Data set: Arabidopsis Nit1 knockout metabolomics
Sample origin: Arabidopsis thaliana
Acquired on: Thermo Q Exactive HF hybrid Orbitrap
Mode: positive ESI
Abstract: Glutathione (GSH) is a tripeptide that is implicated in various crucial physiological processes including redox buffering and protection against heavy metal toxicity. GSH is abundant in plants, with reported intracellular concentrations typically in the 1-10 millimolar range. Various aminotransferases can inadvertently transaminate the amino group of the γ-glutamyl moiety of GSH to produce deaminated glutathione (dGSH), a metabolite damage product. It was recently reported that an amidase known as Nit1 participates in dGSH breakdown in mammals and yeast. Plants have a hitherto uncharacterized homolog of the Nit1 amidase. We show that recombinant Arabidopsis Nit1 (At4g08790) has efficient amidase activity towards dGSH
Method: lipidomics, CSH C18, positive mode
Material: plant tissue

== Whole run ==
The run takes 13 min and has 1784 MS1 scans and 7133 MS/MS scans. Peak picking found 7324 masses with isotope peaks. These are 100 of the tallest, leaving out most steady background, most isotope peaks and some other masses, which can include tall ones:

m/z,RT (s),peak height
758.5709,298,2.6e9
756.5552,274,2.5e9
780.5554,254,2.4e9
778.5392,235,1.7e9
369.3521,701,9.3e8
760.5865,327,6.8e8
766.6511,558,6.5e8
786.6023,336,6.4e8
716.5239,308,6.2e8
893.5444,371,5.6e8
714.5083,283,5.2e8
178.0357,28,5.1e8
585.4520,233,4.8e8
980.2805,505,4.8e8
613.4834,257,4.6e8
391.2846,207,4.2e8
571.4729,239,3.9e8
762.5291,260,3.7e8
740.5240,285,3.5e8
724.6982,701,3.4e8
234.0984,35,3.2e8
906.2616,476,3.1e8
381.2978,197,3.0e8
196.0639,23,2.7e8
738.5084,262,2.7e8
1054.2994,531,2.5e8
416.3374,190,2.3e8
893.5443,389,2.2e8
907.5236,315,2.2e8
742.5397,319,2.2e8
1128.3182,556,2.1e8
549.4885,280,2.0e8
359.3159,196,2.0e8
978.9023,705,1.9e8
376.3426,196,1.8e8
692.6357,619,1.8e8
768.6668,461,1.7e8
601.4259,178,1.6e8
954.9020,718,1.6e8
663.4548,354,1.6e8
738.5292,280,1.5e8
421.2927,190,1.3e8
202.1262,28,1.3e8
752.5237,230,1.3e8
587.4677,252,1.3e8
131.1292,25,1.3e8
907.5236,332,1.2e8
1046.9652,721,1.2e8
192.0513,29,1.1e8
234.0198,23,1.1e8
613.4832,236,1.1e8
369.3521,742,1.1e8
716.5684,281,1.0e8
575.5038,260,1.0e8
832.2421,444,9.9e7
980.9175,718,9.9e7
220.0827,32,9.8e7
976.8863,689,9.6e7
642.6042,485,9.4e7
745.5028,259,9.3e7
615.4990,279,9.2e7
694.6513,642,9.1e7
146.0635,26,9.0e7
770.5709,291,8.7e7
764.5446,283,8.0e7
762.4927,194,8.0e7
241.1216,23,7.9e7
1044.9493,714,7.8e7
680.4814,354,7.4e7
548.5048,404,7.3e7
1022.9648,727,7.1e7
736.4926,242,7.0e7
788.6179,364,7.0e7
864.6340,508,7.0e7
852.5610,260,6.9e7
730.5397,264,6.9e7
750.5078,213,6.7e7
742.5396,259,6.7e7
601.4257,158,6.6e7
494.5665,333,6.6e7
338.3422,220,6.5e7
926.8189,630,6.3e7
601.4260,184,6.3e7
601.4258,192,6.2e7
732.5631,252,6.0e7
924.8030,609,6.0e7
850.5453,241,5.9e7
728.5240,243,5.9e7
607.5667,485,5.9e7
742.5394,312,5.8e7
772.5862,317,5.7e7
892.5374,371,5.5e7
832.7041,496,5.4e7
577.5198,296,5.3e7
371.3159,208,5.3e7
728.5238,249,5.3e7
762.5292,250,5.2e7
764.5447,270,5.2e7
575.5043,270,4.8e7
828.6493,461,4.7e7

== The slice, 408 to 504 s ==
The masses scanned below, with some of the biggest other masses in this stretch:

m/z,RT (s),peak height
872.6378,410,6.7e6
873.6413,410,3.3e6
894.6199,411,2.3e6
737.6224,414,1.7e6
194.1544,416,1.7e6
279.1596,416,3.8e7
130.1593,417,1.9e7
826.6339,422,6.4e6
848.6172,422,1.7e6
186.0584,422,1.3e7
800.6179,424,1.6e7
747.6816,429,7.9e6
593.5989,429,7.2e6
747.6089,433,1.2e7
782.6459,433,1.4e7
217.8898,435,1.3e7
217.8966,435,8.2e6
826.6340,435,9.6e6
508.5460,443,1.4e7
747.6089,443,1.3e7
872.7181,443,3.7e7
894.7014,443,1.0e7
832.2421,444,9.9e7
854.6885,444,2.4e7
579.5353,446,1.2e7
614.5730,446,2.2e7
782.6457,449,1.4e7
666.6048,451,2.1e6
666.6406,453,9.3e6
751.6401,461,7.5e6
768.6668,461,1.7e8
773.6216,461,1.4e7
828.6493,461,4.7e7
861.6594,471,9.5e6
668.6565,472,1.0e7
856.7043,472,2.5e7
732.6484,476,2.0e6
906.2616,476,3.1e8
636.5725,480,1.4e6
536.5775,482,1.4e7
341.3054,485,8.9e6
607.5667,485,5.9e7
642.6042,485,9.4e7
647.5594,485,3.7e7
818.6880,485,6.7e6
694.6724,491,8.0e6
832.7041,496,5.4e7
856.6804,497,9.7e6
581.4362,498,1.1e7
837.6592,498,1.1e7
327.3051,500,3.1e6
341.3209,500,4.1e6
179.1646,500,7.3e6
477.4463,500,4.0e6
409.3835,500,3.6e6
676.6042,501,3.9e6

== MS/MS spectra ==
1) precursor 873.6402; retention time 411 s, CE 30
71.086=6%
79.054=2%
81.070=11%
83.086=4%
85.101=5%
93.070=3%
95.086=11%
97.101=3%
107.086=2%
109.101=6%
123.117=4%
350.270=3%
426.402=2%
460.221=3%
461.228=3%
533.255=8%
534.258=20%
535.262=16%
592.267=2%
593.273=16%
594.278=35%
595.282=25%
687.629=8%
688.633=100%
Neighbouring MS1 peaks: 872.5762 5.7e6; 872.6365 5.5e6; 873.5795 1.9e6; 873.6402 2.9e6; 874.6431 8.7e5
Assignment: Ion formula probably C48H91NO10P+. The selected precursor is its M+1 isotope peak.

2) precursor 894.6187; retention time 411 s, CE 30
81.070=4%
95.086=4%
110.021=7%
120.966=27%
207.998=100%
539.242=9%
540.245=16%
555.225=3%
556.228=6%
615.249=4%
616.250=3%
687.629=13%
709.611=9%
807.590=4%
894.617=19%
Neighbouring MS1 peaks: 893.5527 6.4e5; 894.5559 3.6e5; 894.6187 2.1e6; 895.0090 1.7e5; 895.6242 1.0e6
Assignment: C48H90NNaO10P+; most likely C48H90NO10P as [M+Na]+. No structure assigned.
Peak assignments:
  110.021: C3H5NNaO2+
  207.998: C3H8NNaO6P+
  540.245: C25H42NaO9P+•
  556.228: C24H40NNaO10P+
  894.617: C48H90NNaO10P+ (precursor)

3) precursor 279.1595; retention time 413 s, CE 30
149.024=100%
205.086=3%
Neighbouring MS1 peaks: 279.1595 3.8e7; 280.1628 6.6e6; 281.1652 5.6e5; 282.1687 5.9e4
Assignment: Tentatively Dibutyl phthalate, CCCCOC(=O)c1ccccc1C(=O)OCCCC or a related isomer (C16H22O4, [M+H]+).
Peak assignments:
  149.024: C8H5O3+
Ranked candidates for C16H22O4 [M+H]+:
  48% Dibutyl phthalate, CCCCOC(=O)c1ccccc1C(=O)OCCCC
  7% Diisobutyl phthalate, CC(C)COC(=O)c1ccccc1C(=O)OCC(C)C
  5% Octyl hydrogen phthalate, CCCCCCCCOC(=O)c1ccccc1C(=O)O
  4% MEHP, CCCCC(CC)COC(=O)c1ccccc1C(=O)O
  36% none of these

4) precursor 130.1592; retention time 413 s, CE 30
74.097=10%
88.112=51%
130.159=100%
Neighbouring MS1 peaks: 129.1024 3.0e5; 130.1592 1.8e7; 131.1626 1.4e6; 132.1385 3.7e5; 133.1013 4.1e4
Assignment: Ion formula C8H20N+; adduct and structure open.
Peak assignments:
  74.097: C4H12N+ loss of C4H8
  88.112: C5H14N+ loss of C3H6
  130.159: C8H20N+ (precursor)

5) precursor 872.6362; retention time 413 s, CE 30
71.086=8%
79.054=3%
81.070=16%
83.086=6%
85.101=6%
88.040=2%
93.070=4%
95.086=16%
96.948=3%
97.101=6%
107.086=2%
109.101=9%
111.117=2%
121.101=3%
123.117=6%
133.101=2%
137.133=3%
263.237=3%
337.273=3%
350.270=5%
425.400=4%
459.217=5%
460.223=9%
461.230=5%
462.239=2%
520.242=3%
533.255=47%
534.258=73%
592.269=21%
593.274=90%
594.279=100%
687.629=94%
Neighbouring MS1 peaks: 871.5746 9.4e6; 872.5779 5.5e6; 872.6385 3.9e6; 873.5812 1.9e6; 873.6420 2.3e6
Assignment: Appears at about the same time as scan 2, and the two masses fit one molecule, C48H90NO10P, as [M+Na]+ there and [M+H]+ here. That would make the ion C48H91NO10P+.

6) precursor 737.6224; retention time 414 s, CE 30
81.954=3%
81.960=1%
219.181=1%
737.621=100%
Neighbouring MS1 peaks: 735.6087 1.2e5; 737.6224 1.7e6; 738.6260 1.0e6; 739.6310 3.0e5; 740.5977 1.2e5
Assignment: Ion formula probably C50H82NaO2+. Another ion of the same compound would help confirm this.

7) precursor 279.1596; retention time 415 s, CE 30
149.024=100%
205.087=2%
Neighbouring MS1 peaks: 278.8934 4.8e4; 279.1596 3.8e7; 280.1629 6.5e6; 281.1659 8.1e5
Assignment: Tentatively Dibutyl phthalate, CCCCOC(=O)c1ccccc1C(=O)OCCCC or a related isomer (C16H22O4, [M+H]+). Likely class: Benzene and substituted derivatives.
Peak assignments:
  149.024: C8H5O3+
Ranked candidates for C16H22O4 [M+H]+:
  47% Dibutyl phthalate, CCCCOC(=O)c1ccccc1C(=O)OCCCC
  6% Diisobutyl phthalate, CC(C)COC(=O)c1ccccc1C(=O)OCC(C)C
  5% Octyl hydrogen phthalate, CCCCCCCCOC(=O)c1ccccc1C(=O)O
  42% none of these

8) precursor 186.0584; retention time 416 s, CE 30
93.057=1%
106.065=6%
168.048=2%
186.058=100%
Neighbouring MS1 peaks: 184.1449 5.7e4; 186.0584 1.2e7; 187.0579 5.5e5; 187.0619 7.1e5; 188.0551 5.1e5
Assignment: Ion formula probably C8H12NO2S+. This spectrum alone may not be enough to confirm it.
Peak assignments:
  93.057: C6H7N+•
  106.065: C7H8N+ loss of CH4O2S
  168.048: C8H10NOS+ loss of H2O
  186.058: C8H12NO2S+ (precursor)

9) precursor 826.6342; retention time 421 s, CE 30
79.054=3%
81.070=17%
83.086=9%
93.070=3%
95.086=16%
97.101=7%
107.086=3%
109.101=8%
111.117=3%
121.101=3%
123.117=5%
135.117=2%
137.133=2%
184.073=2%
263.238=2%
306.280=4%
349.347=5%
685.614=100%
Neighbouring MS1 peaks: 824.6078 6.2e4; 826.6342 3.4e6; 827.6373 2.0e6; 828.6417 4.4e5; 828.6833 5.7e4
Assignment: phosphatidylethanolamine; PE 42:3; C47H88NO8P; [M+H]+.
Peak assignments:
  81.070: C6H9+
  83.086: C6H11+
  95.086: C7H11+
  97.101: C7H13+
  109.101: C8H13+
  123.117: C9H15+
  306.280: C20H36NO+
  349.347: C24H45O+
  685.614: C45H81O4+

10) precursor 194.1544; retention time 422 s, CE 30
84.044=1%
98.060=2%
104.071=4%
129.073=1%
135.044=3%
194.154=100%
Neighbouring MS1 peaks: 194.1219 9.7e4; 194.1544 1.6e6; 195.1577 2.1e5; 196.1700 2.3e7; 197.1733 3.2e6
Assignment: Ion formula probably C12H20NO+. This spectrum alone may not be enough to confirm it.

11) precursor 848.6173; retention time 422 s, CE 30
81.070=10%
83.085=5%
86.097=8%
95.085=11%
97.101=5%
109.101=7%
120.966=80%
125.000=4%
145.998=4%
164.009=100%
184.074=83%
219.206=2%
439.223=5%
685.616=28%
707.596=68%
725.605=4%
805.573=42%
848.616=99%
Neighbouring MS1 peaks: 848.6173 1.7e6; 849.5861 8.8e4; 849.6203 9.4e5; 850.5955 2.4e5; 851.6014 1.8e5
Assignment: Appears at about the same time as scan 9, and together they fit one molecule, C47H88NO8P, as [M+H]+ there and [M+Na]+ here. That would make the ion C47H88NNaO8P+.
Peak assignments:
  81.070: C6H9+
  83.085: C6H11+
  86.097: C5H12N+
  95.085: C7H11+
  97.101: C7H13+
  109.101: C8H13+
  145.998: C2H6NNaO3P+
  164.009: C2H8NNaO4P+
  439.223: C21H37NaO6P+
  685.616: C45H81O4+
  805.573: C45H83NaO8P+ loss of C2H5N
  848.616: C47H88NNaO8P+ (precursor)

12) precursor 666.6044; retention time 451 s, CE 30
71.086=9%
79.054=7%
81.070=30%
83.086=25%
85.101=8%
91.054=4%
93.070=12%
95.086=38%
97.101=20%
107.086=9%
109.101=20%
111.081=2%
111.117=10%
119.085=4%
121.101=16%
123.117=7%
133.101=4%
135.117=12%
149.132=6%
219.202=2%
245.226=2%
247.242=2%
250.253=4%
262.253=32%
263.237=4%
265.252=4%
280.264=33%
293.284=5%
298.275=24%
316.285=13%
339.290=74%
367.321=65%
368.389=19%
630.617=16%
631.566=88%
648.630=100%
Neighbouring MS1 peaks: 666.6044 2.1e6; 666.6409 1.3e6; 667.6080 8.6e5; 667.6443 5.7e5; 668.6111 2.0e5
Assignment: Ion formula C41H80NO5+; adduct and structure open.
Peak assignments:
  71.086: C5H11+
  79.054: C6H7+
  81.070: C6H9+
  83.086: C6H11+
  85.101: C6H13+
  93.070: C7H9+
  95.086: C7H11+
  97.101: C7H13+
  107.086: C8H11+
  109.101: C8H13+
  111.117: C8H15+
  119.085: C9H11+
  123.117: C9H15+
  133.101: C10H13+
  135.117: C10H15+
  149.132: C11H17+
  262.253: C18H32N+
  263.237: C18H31O+
  280.264: C18H34NO+
  293.284: C20H37O+
  298.275: C18H36NO2+
  316.285: C18H38NO3+
  339.290: C21H39O3+
  367.321: C23H43O3+
  368.389: C24H50NO+
  631.566: C41H75O4+ loss of H2O + NH3

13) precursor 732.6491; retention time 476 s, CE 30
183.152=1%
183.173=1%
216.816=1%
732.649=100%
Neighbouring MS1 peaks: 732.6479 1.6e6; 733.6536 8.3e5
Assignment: Ion formula C44H87NNaO5+; adduct and structure open. Another ion of the same compound would help confirm this.

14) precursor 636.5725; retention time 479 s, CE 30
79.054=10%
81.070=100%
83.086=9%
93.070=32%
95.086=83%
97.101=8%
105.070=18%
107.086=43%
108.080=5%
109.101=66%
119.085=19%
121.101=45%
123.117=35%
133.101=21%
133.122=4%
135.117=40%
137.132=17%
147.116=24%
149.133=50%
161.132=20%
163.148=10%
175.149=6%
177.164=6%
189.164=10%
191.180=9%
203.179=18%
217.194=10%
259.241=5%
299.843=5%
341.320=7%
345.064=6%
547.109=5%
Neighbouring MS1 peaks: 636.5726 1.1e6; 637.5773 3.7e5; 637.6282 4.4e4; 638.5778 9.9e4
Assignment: C43H74NO2+; most likely C43H70O2 as [M+NH4]+. No structure assigned.
Peak assignments:
  79.054: C6H7+
  81.070: C6H9+
  83.086: C6H11+
  93.070: C7H9+
  95.086: C7H11+
  97.101: C7H13+
  105.070: C8H9+
  107.086: C8H11+
  109.101: C8H13+
  119.085: C9H11+
  123.117: C9H15+
  133.101: C10H13+
  133.122: C7H17O2+
  135.117: C10H15+
  137.132: C10H17+
  147.116: C11H15+
  149.133: C11H17+
  161.132: C12H17+
  163.148: C12H19+
  175.149: C13H19+
  177.164: C13H21+
  189.164: C14H21+
  191.180: C14H23+
  203.179: C15H23+

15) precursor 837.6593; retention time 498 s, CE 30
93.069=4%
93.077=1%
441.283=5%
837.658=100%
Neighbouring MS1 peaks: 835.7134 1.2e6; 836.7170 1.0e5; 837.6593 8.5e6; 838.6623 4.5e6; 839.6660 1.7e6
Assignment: Likely Sitoindoside I, CCCCCCCCCCCCCCCC(=O)OCC1OC(OC2CCC3(C)C(=CCC4C3CCC3(C)C(C(C)CCC(CC)C(C)C)CCC43)C2)C(O)C(O)C1O or a close isomer (C51H90O7, [M+Na]+). Likely class: Steroids and steroid derivatives.
Peak assignments:
  93.069: C7H9+
  441.283: C22H42NaO7+
  837.658: C51H90NaO7+ (precursor)
Ranked candidates for C51H90O7 [M+Na]+:
  33% Sitoindoside I, CCCCCCCCCCCCCCCC(=O)OCC1OC(OC2CCC3(C)C(=CCC4C3CCC3(C)C(C(C)CCC(CC)C(C)C)CCC43)C2)C(O)C(O)C1O
  6% CCCCCCCCCCCCCCCC(=O)OC1C(OC2CCC3(C)C(=CCC4C3CCC3(C)C(C(C)CCC(CC)C(C)C)CCC43)C2)OC(CO)C(O)C1O
  5% CCCCCCCCCCCCCCCC(=O)OC1C(CO)OC(OC2CCC3(C)C(=CCC4C3CCC3(C)C(C(C)CCC(CC)C(C)C)CCC43)C2)C(O)C1O
  4% CCCCCCCCCCCCCCCC(=O)OC1C(O)C(CO)OC(OC2CCC3(C)C(=CCC4C3CCC3(C)C(C(C)CCC(CC)C(C)C)CCC43)C2)C1O
  4% CCC(CCC(C)C1CCC2C3CC=C4CC(OC5OC(COC(=O)CCCCCCCCCCCCC(C)C)C(O)C(O)C5O)CCC4(C)C3CCC12C)C(C)C
  48% none of these

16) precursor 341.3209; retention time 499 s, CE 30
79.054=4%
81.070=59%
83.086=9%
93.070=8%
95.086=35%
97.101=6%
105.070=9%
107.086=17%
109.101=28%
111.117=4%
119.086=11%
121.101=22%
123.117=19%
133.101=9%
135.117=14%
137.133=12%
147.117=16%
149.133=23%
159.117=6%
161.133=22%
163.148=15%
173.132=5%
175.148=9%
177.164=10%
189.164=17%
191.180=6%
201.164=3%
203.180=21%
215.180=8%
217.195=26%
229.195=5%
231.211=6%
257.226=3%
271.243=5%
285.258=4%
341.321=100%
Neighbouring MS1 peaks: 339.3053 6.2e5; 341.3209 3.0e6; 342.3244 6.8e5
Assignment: Ion formula C25H41+; adduct and structure open.
Peak assignments:
  79.054: C6H7+
  81.070: C6H9+
  83.086: C6H11+
  93.070: C7H9+
  95.086: C7H11+
  97.101: C7H13+
  105.070: C8H9+
  107.086: C8H11+
  109.101: C8H13+
  111.117: C8H15+
  119.086: C9H11+
  123.117: C9H15+
  133.101: C10H13+
  135.117: C10H15+
  137.133: C10H17+
  147.117: C11H15+
  149.133: C11H17+
  159.117: C12H15+
  161.133: C12H17+
  163.148: C12H19+
  173.132: C13H17+
  175.148: C13H19+
  177.164: C13H21+
  189.164: C14H21+
  191.180: C14H23+
  201.164: C15H21+
  203.180: C15H23+
  215.180: C16H23+
  217.195: C16H25+
  229.195: C17H25+
  231.211: C17H27+
  257.226: C19H29+ loss of C6H12
  271.243: C20H31+ loss of C5H10
  285.258: C21H33+ loss of C4H8
  341.321: C25H41+ (precursor)

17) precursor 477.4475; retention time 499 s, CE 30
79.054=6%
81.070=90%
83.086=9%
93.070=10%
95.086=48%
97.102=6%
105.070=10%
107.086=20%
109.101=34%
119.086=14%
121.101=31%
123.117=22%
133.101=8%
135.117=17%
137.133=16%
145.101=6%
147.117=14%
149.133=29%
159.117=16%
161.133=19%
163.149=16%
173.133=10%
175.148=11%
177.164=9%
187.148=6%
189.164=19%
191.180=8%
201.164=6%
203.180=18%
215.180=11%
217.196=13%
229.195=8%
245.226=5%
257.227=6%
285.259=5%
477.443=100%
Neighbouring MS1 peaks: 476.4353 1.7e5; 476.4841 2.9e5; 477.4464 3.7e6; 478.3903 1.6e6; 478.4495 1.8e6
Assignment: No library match. Tentative formulas, best first: C35H57+ 0.53. Assuming C35H57+: fragment formulas: 257.227 C19H29+, 245.226 C18H29+, 229.195 C17H25+, 217.196 C16H25+, 215.180 C16H23+, 203.180 C15H23+, 201.164 C15H21+, 191.180 C14H23+, 189.164 C14H21+, 187.148 C14H19+, 177.164 C13H21+, 175.148 C13H19+, 173.133 C13H17+, 163.149 C12H19+, 161.133 C12H17+, 159.117 C12H15+, 149.133 C11H17+, 147.117 C11H15+, 145.101 C11H13+, 137.133 C10H17+, 135.117 C10H15+, 133.101 C10H13+, 123.117 C9H15+, 119.086 C9H11+, 109.101 C8H13+, 107.086 C8H11+, 105.070 C8H9+, 97.102 C7H13+, 95.086 C7H11+, 93.070 C7H9+, 83.086 C6H11+, 81.070 C6H9+, 79.054 C6H7+.

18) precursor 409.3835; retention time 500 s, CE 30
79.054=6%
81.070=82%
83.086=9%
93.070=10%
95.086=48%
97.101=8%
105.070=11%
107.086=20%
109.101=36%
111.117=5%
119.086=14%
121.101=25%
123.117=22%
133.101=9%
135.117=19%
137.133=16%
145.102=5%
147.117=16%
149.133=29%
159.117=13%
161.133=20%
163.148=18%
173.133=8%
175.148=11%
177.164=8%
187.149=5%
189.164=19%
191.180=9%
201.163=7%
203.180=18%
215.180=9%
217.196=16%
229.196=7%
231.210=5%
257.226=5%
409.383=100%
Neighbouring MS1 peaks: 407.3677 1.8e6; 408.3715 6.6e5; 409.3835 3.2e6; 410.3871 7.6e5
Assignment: Ion formula C30H49+; adduct and structure open.
Peak assignments:
  79.054: C6H7+
  81.070: C6H9+
  83.086: C6H11+
  93.070: C7H9+
  95.086: C7H11+
  97.101: C7H13+
  105.070: C8H9+
  107.086: C8H11+
  109.101: C8H13+
  111.117: C8H15+
  119.086: C9H11+
  123.117: C9H15+
  133.101: C10H13+
  135.117: C10H15+
  137.133: C10H17+
  145.102: C11H13+
  147.117: C11H15+
  149.133: C11H17+
  159.117: C12H15+
  161.133: C12H17+
  163.148: C12H19+
  173.133: C13H17+
  175.148: C13H19+
  177.164: C13H21+
  187.149: C14H19+
  189.164: C14H21+
  191.180: C14H23+
  201.163: C15H21+
  203.180: C15H23+
  215.180: C16H23+
  217.196: C16H25+
  229.196: C17H25+
  231.210: C17H27+
  257.226: C19H29+
  409.383: C30H49+ (precursor)

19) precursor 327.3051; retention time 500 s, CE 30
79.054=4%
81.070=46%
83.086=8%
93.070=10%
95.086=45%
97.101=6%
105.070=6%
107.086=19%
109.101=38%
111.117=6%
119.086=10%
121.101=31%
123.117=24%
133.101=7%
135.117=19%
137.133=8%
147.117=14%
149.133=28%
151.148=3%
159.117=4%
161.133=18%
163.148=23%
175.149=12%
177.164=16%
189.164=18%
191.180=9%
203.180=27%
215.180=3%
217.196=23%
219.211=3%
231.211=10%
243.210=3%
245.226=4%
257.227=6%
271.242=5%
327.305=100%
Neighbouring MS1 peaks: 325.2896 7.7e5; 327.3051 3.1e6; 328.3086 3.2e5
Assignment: Ion formula C24H39+; adduct and structure open.
Peak assignments:
  79.054: C6H7+
  81.070: C6H9+
  83.086: C6H11+
  93.070: C7H9+
  95.086: C7H11+
  97.101: C7H13+
  105.070: C8H9+
  107.086: C8H11+
  109.101: C8H13+
  111.117: C8H15+
  119.086: C9H11+
  123.117: C9H15+
  133.101: C10H13+
  135.117: C10H15+
  137.133: C10H17+
  147.117: C11H15+
  149.133: C11H17+
  151.148: C11H19+
  159.117: C12H15+
  161.133: C12H17+
  163.148: C12H19+
  175.149: C13H19+
  177.164: C13H21+
  189.164: C14H21+
  191.180: C14H23+
  203.180: C15H23+
  215.180: C16H23+
  217.196: C16H25+
  219.211: C16H27+
  231.211: C17H27+ loss of C7H12
  243.210: C18H27+ loss of C6H12
  245.226: C18H29+ loss of C6H10
  257.227: C19H29+ loss of C5H10
  271.242: C20H31+ loss of C4H8
  327.305: C24H39+ (precursor)

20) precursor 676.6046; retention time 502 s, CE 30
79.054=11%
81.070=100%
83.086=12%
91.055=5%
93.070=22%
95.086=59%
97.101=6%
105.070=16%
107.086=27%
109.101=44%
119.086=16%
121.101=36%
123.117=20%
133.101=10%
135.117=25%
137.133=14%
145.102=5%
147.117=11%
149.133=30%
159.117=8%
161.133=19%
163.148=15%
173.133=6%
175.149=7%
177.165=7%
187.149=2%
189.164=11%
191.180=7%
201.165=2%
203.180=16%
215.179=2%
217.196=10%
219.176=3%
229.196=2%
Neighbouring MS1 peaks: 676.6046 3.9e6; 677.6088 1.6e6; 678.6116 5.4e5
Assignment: C46H78NO2+; most likely C46H74O2 as [M+NH4]+. No structure assigned.
Peak assignments:
  79.054: C6H7+
  81.070: C6H9+
  83.086: C6H11+
  91.055: C7H7+
  93.070: C7H9+
  95.086: C7H11+
  97.101: C7H13+
  105.070: C8H9+
  107.086: C8H11+
  109.101: C8H13+
  119.086: C9H11+
  123.117: C9H15+
  133.101: C10H13+
  135.117: C10H15+
  137.133: C10H17+
  145.102: C11H13+
  147.117: C11H15+
  149.133: C11H17+
  159.117: C12H15+
  161.133: C12H17+
  163.148: C12H19+
  173.133: C13H17+
  175.149: C13H19+
  177.165: C13H21+
  189.164: C14H21+
  191.180: C14H23+
  203.180: C15H23+
  217.196: C16H25+

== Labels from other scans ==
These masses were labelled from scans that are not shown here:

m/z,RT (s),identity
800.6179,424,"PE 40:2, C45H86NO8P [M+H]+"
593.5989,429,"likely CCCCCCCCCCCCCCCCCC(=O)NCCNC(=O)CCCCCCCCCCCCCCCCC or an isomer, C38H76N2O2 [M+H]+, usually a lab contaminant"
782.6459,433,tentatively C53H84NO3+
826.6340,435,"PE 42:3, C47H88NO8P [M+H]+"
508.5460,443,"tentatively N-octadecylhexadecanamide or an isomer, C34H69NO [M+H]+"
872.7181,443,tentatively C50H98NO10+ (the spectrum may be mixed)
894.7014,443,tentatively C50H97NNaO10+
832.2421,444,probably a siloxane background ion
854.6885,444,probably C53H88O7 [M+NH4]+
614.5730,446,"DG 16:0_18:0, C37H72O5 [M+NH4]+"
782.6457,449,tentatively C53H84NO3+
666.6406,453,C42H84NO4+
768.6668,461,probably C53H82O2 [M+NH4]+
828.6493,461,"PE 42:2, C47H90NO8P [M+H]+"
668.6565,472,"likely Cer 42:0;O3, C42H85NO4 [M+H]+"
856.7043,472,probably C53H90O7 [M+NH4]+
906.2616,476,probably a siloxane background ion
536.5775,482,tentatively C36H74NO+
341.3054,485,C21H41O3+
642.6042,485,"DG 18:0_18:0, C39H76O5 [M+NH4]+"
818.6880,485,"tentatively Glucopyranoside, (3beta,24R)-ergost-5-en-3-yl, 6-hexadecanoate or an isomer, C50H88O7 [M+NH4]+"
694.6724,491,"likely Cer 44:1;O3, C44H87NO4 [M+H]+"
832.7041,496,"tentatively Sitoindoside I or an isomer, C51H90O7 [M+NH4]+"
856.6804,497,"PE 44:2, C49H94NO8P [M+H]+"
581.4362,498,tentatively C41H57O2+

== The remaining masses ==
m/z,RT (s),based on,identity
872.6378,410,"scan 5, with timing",probably [M+H]+ of the molecule that gives 894.6199 (C48H90NO10P)
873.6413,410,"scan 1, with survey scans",probably an isotope peak of 872.6378
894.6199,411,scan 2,probably C48H90NO10P [M+Na]+
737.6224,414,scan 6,tentatively C50H82NaO2+
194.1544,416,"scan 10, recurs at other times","tentatively C12H20NO+ (perhaps background, or a peak's tail)"
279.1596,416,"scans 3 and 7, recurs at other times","tentatively Dibutyl phthalate or an isomer, C16H22O4 [M+H]+, usually a lab contaminant (perhaps background, or a peak's tail)"
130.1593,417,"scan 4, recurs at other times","C8H20N+ (perhaps background, or a peak's tail)"
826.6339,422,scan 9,"PE 42:3, C47H88NO8P [M+H]+"
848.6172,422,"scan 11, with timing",probably [M+Na]+ of the molecule that gives 826.6339 (PE 42:3)
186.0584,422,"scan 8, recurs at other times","tentatively C8H12NO2S+ (perhaps background, or a peak's tail)"
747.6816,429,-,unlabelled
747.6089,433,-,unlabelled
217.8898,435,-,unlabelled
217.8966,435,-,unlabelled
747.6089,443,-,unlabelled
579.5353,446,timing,probably [M+H-H2O]+ of the molecule that gives 614.5730 (DG 16:0_18:0)
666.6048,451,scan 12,C41H80NO5+
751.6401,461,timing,probably [M+H]+ of the molecule that gives 768.6668 (C53H82O2)
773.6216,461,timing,probably [M+Na]+ of the molecule that gives 768.6668 (C53H82O2)
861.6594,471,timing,probably [M+Na]+ of the molecule that gives 856.7043 (C53H90O7)
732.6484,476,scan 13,probably C44H87NNaO5+
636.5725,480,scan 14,probably C43H70O2 [M+NH4]+
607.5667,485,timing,probably [M+H-H2O]+ of the molecule that gives 642.6042 (DG 18:0_18:0)
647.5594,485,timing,probably [M+Na]+ of the molecule that gives 642.6042 (DG 18:0_18:0)
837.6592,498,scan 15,"likely Sitoindoside I or an isomer, C51H90O7 [M+Na]+"
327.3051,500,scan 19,C24H39+
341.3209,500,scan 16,C25H41+
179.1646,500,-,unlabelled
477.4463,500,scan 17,unlabelled
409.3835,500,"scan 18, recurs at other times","C30H49+ (perhaps background, or a peak's tail)"
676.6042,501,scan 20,probably C46H74O2 [M+NH4]+

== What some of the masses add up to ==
- At 411 s, 2 masses probably come from one molecule, C48H90NO10P: 894.6199 [M+Na]+ and 872.6378 [M+H]+.
- At 422 s, 2 masses probably come from one molecule, PE 42:3 (C47H88NO8P): 826.6339 [M+H]+ and 848.6172 [M+Na]+.
- At 446 s, 2 masses probably come from one molecule, DG 16:0_18:0 (C37H72O5): 614.5730 [M+NH4]+ and 579.5353 [M+H-H2O]+.
- At 461 s, 3 masses probably come from one molecule, C53H82O2: 768.6668 [M+NH4]+, 751.6401 [M+H]+ and 773.6216 [M+Na]+.
- At 472 s, 2 masses probably come from one molecule, C53H90O7: 856.7043 [M+NH4]+ and 861.6594 [M+Na]+.
- At 485 s, 3 masses probably come from one molecule, DG 18:0_18:0 (C39H76O5): 642.6042 [M+NH4]+, 647.5594 [M+Na]+ and 607.5667 [M+H-H2O]+.